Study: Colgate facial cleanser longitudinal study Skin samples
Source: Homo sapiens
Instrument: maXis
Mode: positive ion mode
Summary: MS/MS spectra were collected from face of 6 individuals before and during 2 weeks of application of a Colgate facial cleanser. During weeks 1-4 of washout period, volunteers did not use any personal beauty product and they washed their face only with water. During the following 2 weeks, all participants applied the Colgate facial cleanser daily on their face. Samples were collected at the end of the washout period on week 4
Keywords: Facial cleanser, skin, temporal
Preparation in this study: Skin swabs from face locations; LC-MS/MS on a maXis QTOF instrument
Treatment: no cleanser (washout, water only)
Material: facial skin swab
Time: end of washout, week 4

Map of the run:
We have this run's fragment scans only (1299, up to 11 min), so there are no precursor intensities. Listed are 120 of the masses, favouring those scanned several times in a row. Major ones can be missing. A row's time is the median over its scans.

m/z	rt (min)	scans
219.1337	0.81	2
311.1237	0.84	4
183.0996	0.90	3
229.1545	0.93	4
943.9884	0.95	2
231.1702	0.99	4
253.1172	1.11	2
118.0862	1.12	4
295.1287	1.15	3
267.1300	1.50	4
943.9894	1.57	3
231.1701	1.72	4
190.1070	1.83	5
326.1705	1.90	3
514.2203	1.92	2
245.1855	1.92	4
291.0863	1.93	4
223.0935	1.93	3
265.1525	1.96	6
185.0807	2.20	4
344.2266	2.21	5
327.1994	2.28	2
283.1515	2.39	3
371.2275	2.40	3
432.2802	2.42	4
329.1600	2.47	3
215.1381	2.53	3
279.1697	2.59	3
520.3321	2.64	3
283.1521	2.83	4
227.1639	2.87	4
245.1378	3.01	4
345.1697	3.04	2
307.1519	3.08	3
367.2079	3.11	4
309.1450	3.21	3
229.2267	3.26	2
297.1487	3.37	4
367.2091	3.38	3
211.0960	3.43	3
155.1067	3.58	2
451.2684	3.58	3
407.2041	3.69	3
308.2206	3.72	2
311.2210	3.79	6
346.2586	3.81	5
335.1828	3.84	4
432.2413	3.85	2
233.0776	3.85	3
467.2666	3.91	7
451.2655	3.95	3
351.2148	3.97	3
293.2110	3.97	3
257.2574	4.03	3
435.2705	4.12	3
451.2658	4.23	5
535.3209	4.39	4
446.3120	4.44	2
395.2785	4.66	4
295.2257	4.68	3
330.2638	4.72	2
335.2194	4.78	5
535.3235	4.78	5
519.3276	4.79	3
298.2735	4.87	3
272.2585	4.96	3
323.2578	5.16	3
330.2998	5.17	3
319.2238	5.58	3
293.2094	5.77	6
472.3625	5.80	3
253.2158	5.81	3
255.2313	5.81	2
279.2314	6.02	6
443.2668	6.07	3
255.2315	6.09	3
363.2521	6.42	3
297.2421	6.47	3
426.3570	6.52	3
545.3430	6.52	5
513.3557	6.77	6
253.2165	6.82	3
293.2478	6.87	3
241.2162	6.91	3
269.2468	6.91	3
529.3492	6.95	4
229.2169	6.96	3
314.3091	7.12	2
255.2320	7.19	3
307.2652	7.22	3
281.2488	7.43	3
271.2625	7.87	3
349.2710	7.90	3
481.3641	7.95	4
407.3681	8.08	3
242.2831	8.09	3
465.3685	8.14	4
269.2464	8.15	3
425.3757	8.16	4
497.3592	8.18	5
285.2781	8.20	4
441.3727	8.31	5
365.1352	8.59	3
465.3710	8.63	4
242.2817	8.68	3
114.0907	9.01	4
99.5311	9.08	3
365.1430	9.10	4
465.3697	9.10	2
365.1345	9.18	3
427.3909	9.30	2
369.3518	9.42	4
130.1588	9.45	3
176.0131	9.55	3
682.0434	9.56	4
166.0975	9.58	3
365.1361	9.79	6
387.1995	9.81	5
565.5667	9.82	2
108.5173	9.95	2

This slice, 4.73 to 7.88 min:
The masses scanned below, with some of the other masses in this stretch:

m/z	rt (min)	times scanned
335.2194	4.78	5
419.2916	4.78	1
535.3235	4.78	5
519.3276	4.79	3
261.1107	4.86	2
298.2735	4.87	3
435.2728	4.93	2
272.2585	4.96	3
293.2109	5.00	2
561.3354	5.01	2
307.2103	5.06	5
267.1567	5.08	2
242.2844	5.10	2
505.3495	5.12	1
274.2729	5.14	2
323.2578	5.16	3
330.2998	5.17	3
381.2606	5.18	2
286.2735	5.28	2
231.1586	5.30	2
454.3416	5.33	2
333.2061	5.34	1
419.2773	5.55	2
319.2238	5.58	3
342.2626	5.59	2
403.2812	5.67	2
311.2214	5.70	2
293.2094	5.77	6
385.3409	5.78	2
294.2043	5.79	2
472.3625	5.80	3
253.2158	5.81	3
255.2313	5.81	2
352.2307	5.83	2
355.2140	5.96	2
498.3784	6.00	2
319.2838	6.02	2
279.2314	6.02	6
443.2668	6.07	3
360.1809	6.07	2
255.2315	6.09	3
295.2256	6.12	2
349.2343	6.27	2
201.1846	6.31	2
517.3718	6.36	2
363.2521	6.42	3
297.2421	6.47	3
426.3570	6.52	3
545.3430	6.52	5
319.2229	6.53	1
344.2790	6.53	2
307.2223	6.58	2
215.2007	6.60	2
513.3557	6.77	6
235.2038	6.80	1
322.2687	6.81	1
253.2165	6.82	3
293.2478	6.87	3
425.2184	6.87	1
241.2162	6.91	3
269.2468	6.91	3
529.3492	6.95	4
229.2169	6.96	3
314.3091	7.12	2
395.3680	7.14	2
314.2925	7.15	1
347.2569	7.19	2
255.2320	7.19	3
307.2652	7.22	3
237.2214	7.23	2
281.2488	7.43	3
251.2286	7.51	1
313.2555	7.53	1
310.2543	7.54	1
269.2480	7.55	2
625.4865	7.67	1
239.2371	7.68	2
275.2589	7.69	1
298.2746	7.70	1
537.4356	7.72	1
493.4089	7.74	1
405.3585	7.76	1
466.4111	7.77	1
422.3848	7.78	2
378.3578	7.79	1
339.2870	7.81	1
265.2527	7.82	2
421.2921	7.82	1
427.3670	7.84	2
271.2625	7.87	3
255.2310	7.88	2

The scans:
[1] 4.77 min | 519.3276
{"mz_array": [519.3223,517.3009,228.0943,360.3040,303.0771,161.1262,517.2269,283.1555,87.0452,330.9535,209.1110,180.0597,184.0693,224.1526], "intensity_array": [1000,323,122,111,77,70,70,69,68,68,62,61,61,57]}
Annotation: Low-mass fragments fit 87.0452 C4H7O2+. No formula scored well. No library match.

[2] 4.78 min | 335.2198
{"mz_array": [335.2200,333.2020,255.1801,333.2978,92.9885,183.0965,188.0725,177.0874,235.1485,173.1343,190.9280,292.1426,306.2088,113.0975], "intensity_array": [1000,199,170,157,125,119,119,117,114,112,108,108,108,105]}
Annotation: Best ion formula, uncertain: C18H32NaO4+. This ion alone may not settle the call.

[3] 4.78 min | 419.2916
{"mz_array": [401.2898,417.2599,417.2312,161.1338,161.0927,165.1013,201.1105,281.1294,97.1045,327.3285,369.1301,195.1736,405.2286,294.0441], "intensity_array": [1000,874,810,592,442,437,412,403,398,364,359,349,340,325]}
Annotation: No formula scored well. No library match.

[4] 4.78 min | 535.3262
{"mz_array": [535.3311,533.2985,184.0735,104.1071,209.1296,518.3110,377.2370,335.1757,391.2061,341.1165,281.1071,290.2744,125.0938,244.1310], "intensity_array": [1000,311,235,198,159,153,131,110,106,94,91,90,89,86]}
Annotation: Low-mass fragments fit 104.1071 C5H14NO+. No formula scored well. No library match.

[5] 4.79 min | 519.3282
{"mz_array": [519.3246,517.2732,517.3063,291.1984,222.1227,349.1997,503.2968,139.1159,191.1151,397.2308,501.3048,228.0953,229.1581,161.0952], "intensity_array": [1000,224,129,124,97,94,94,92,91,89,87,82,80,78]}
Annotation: Best ion formula, uncertain: C28H48NaO7+. A better scan would help confirm this.

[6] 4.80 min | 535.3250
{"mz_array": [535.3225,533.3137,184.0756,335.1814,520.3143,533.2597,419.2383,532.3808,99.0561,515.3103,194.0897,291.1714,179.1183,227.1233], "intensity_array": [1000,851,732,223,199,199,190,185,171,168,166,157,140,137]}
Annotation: Low-mass fragments fit 99.0561 C4H7N2O+. No formula scored well. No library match.

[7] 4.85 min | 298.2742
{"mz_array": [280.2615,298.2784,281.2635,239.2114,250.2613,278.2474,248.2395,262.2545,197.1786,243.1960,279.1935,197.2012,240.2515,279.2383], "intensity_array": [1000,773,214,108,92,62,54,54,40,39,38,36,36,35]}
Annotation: Tentative formulas, best first: C18H36NO2+, score 0.93. The first would be C18H35NO2 as [M+H]+. If C18H36NO2+: peaks explained: 280.2615 C18H34NO+, 262.2545 C18H32N+. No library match.

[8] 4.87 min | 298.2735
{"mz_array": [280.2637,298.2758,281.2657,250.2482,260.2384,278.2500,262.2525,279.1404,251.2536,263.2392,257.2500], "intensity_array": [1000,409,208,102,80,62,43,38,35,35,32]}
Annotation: Likely formula C18H35NO2 ([M+H]+, ion C18H36NO2+). A better scan would help confirm this. Estimated probability 0.77.
Annotated peaks: 298.2758 = C18H36NO2+ precursor; 280.2637 = C18H34NO+ (H2O lost); 262.2525 = C18H32N+ (2 H2O lost)
Candidates for C18H35NO2 [M+H]+, with the chance of each: 9% Cassine, CC(=O)CCCCCCCCCCC1CCC(O)C(C)N1; 91% something else

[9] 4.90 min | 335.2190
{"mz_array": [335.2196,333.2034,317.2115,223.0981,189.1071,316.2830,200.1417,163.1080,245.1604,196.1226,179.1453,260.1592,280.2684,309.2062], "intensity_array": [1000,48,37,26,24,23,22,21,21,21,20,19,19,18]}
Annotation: Best ion formula, uncertain: C18H32NaO4+. A better scan would help confirm this.

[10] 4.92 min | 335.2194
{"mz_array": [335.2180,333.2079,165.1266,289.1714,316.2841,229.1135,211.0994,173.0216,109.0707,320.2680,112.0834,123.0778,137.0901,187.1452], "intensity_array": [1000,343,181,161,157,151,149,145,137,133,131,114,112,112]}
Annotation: Best ion formula, uncertain: C18H32NaO4+. A better scan would help confirm this.

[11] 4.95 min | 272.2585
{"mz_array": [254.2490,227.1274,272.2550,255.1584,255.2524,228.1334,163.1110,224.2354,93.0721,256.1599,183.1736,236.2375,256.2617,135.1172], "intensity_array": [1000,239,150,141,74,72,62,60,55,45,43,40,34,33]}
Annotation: Likely formula C16H33NO2 ([M+H]+, ion C16H34NO2+). A better scan would help confirm this. Estimated probability 0.72.
Annotated peaks: 272.2550 = C16H34NO2+ precursor; 254.2490 = C16H32NO+ (H2O lost); 224.2354 = C15H30N+ (CH4O2 lost); 183.1736 = C12H23O+ (C4H11NO lost)

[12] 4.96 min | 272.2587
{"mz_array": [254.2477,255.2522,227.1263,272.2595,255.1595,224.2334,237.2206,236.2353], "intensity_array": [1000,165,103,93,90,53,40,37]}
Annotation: Likely formula C16H33NO2 ([M+H]+, ion C16H34NO2+). A better scan would help confirm this. Estimated probability 0.72.
Annotated peaks: 272.2595 = C16H34NO2+ precursor; 254.2477 = C16H32NO+ (H2O lost)

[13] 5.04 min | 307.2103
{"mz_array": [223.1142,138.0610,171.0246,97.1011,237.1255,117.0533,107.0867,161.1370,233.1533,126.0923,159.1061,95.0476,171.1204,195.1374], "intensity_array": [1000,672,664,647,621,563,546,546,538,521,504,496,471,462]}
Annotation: Low-mass fragments fit 126.0923 C7H12NO+, 117.0533 C5H9O3+, 107.0867 C8H11+, 97.1011 C7H13+. No formula scored well. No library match.

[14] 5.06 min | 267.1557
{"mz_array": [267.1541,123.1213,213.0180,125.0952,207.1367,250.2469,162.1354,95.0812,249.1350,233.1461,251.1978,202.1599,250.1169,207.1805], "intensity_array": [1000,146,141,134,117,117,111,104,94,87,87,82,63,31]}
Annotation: Best ion formula, uncertain: C13H24NaO4+. A better scan would help confirm this.

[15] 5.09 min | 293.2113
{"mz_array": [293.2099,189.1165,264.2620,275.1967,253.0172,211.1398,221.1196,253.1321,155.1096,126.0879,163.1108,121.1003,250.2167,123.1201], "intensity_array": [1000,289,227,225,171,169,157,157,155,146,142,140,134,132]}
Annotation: Best ion formula, uncertain: C18H29O3+.

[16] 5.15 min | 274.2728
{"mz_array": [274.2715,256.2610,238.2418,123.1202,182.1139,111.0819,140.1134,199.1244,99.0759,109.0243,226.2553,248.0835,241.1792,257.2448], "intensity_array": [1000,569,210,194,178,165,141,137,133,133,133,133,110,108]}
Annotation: Best ion formula, uncertain: C16H36NO2+.

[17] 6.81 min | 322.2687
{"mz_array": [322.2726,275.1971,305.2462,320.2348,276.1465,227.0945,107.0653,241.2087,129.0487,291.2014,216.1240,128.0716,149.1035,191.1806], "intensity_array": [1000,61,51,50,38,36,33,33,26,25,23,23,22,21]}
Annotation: Best ion formula, uncertain: C18H37NNaO2+. This ion alone may not settle the call.

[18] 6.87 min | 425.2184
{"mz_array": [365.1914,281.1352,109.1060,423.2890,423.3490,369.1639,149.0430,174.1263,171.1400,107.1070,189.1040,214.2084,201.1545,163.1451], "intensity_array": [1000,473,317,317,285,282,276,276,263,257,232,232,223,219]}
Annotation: No formula scored well. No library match.

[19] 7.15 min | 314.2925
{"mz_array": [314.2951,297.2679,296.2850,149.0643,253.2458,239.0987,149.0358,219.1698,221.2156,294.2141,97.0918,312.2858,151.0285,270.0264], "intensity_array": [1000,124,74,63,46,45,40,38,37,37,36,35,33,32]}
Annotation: Neutral losses: NH3 to 297.2679. No formula scored well. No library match.

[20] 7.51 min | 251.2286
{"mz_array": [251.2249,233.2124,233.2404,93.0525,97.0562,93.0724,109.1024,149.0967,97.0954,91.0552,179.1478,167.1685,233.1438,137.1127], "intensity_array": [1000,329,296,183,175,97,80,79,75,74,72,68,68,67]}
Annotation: No formula scored well. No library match.

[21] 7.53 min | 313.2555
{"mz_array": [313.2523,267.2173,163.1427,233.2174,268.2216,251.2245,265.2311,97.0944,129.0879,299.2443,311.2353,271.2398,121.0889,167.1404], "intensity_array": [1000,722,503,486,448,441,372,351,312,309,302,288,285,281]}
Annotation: Low-mass fragments fit 163.1427 C7H19N2O2+. No formula scored well. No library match.

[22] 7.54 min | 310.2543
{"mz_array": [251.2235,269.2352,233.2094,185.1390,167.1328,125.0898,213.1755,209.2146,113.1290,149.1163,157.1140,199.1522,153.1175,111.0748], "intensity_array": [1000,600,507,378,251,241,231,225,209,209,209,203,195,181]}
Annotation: No formula scored well. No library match.

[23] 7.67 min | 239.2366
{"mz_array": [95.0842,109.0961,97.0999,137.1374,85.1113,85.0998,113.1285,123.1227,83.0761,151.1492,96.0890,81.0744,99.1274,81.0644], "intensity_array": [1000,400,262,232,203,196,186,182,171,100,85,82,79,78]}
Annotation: Likely formula C16H30O ([M+H]+, ion C16H31O+). Estimated probability 0.80.
Annotated peaks: 97.0999 = C7H13+ (C9H18O lost); 95.0842 = C7H11+ (C9H20O lost); 85.0998 = C6H13+ (C10H18O lost)

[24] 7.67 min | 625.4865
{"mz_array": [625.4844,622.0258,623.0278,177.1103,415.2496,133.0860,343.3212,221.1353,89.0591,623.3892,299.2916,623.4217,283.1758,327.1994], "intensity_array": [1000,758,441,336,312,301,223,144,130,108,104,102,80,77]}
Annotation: Best ion formula, uncertain: C33H69O10+. A better scan would help confirm this. Some main peaks are unassigned, so the spectrum may be mixed.

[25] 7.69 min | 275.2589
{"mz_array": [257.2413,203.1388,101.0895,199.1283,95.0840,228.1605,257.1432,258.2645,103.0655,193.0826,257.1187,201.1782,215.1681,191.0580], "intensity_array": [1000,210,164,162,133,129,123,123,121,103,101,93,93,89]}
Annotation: Best ion formula, uncertain: C16H35O3+. A better scan would help confirm this. Some main peaks are unassigned, so the spectrum may be mixed.

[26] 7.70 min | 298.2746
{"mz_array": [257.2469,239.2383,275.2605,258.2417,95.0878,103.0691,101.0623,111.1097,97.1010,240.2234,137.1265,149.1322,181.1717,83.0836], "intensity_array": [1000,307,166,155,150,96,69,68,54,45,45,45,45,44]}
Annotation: Best ion formula, uncertain: C18H36NO2+. Estimated probability 0.85.
Annotated peaks: 258.2417 = C15H32NO2+ (C3H4 lost); 257.2469 = C16H33O2+ (C2H3N lost); 239.2383 = C16H31O+ (C2H5NO lost); 149.1322 = C11H17+; 97.1010 = C7H13+

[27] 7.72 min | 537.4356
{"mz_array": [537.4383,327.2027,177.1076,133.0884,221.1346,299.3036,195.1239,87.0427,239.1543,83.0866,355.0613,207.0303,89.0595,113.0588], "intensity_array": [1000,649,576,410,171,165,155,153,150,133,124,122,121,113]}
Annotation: Best ion formula, uncertain: C29H61O8+.

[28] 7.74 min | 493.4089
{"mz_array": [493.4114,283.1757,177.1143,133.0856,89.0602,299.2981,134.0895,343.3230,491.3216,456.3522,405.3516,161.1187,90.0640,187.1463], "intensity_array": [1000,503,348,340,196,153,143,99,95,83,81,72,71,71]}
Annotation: Best ion formula, uncertain: C27H57O7+. A better scan would help confirm this.

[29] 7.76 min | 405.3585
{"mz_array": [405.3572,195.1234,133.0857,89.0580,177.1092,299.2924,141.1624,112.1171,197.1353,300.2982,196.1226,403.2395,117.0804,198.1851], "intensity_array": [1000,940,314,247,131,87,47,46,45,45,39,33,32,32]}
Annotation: Tentatively 2-[2-[2-(2-pentadecoxyethoxy)ethoxy]ethoxy]ethanol, CCCCCCCCCCCCCCCOCCOCCOCCOCCO or a related isomer (C23H48O5, [M+H]+). Estimated probability 0.58. Likely class: Organooxygen compounds. A better scan would help confirm this.
Annotated peaks: 405.3572 = C23H49O5+ precursor; 299.2924 = C19H39O2+ (C4H10O3 lost); 195.1234 = C8H19O5+; 141.1624 = C10H21+

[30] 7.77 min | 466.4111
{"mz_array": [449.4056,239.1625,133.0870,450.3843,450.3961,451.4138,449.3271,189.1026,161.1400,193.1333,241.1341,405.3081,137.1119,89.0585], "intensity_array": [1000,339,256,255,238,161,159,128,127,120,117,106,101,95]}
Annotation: Best ion formula, uncertain: C25H56NO6+. A better scan would help confirm this.

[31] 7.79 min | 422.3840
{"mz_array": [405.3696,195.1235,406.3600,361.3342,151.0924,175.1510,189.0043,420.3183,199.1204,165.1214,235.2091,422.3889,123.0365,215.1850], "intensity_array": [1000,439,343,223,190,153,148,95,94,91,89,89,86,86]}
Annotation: Best ion formula, uncertain: C23H52NO5+. A better scan would help confirm this.

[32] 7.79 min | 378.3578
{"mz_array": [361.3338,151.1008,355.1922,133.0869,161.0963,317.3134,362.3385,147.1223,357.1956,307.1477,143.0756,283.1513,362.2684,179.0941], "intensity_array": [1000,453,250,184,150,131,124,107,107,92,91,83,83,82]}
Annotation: Ion formula C21H48NO4+; adduct and structure open. A better scan would help confirm this.

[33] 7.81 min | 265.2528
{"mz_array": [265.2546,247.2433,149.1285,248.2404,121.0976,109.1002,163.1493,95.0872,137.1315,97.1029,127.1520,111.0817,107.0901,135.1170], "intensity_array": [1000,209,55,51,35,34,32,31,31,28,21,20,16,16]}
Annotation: Neutral losses: H2O to 247.2433. Tentative formulas, best first: C18H33O+, score 0.94. If C18H33O+: peaks explained: 247.2433 C18H31+, 137.1315 C10H17+, 135.1170 C10H15+, 109.1002 C8H13+. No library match.

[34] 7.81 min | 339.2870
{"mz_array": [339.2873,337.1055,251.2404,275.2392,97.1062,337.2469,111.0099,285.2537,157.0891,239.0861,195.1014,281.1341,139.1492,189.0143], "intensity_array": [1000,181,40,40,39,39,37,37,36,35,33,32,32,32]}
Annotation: Best ion formula, uncertain: C21H39O3+. A better scan would help confirm this.

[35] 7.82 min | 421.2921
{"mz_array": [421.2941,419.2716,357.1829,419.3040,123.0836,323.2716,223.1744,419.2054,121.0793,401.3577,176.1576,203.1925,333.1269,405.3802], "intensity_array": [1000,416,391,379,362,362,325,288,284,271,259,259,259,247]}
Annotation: Best ion formula, uncertain: C23H42NaO5+. This ion alone may not settle the call. Some main peaks are unassigned, so the spectrum may be mixed.

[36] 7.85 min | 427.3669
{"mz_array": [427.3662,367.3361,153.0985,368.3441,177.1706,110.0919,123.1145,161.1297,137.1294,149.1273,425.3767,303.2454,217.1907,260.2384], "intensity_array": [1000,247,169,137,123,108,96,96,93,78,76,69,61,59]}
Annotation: Best ion formula, uncertain: C28H47N2O+. A better scan would help confirm this.

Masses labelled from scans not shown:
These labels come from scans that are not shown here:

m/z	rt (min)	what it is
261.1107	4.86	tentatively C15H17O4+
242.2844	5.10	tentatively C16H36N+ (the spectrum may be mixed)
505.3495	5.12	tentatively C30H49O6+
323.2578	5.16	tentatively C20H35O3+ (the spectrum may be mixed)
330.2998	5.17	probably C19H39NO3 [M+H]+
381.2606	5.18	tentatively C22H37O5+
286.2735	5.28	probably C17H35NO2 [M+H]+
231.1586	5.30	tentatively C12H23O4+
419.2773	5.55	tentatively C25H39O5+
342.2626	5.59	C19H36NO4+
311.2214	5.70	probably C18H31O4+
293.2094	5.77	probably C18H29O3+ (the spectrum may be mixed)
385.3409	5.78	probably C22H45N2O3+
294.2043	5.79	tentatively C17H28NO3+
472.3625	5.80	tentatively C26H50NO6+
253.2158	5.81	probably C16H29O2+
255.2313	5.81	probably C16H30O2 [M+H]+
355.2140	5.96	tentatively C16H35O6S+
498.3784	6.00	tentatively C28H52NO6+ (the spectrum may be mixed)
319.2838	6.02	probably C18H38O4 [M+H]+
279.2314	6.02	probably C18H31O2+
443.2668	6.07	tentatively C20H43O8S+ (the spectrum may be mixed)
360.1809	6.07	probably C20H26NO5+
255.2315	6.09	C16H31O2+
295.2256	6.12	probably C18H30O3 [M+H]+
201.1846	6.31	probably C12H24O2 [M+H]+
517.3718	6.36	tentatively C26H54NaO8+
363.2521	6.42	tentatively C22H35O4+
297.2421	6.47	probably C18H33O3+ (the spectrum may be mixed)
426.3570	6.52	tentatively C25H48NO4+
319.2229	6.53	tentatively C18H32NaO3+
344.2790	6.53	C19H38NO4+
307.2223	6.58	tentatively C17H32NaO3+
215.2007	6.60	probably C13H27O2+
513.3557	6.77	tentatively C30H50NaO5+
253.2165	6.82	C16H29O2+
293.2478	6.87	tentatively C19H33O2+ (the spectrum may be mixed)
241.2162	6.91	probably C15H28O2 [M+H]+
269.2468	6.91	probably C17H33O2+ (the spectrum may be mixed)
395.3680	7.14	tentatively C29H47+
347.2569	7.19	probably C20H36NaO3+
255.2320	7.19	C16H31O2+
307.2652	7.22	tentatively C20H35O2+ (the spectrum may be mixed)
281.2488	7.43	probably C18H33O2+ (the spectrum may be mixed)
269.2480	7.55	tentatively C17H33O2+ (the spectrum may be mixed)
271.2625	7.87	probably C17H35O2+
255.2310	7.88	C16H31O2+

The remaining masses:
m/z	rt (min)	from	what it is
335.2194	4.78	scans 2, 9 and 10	tentatively C18H32NaO4+
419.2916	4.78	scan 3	unlabelled
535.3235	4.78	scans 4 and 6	unlabelled
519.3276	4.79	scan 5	tentatively C28H48NaO7+
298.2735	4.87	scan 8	probably C18H35NO2 [M+H]+
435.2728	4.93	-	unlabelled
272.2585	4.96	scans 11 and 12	probably C16H33NO2 [M+H]+
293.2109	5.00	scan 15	tentatively C18H29O3+
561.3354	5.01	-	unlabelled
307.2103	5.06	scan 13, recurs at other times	unlabelled (perhaps background, or a peak's tail)
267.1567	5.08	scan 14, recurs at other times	tentatively C13H24NaO4+ (perhaps background, or a peak's tail)
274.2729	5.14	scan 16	tentatively C16H36NO2+
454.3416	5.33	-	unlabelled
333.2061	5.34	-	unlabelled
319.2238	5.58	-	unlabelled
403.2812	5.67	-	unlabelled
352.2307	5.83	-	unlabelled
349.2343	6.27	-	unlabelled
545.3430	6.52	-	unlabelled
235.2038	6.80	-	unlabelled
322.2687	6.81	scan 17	tentatively C18H37NNaO2+
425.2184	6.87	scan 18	unlabelled
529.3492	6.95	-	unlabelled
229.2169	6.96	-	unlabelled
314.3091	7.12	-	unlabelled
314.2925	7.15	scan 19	unlabelled
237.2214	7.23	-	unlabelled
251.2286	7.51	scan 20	unlabelled
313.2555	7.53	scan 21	unlabelled
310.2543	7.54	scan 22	unlabelled
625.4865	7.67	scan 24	tentatively C33H69O10+ (the spectrum may be mixed), in a PEG-type series, so probably a contaminant
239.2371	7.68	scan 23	probably C16H30O [M+H]+
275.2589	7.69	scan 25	tentatively C16H35O3+ (the spectrum may be mixed)
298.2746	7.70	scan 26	tentatively C18H36NO2+
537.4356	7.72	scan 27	tentatively C29H61O8+, in a PEG-type series, so probably a contaminant
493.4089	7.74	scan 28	tentatively C27H57O7+, in a PEG-type series, so probably a contaminant
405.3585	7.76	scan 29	tentatively 2-[2-[2-(2-pentadecoxyethoxy)ethoxy]ethoxy]ethanol or an isomer, C23H48O5 [M+H]+, usually a lab contaminant
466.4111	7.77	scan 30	tentatively C25H56NO6+
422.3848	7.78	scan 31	tentatively C23H52NO5+
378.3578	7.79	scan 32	probably C21H48NO4+
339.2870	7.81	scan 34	tentatively C21H39O3+
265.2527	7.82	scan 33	unlabelled
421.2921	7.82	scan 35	tentatively C23H42NaO5+ (the spectrum may be mixed)
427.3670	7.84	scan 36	tentatively C28H47N2O+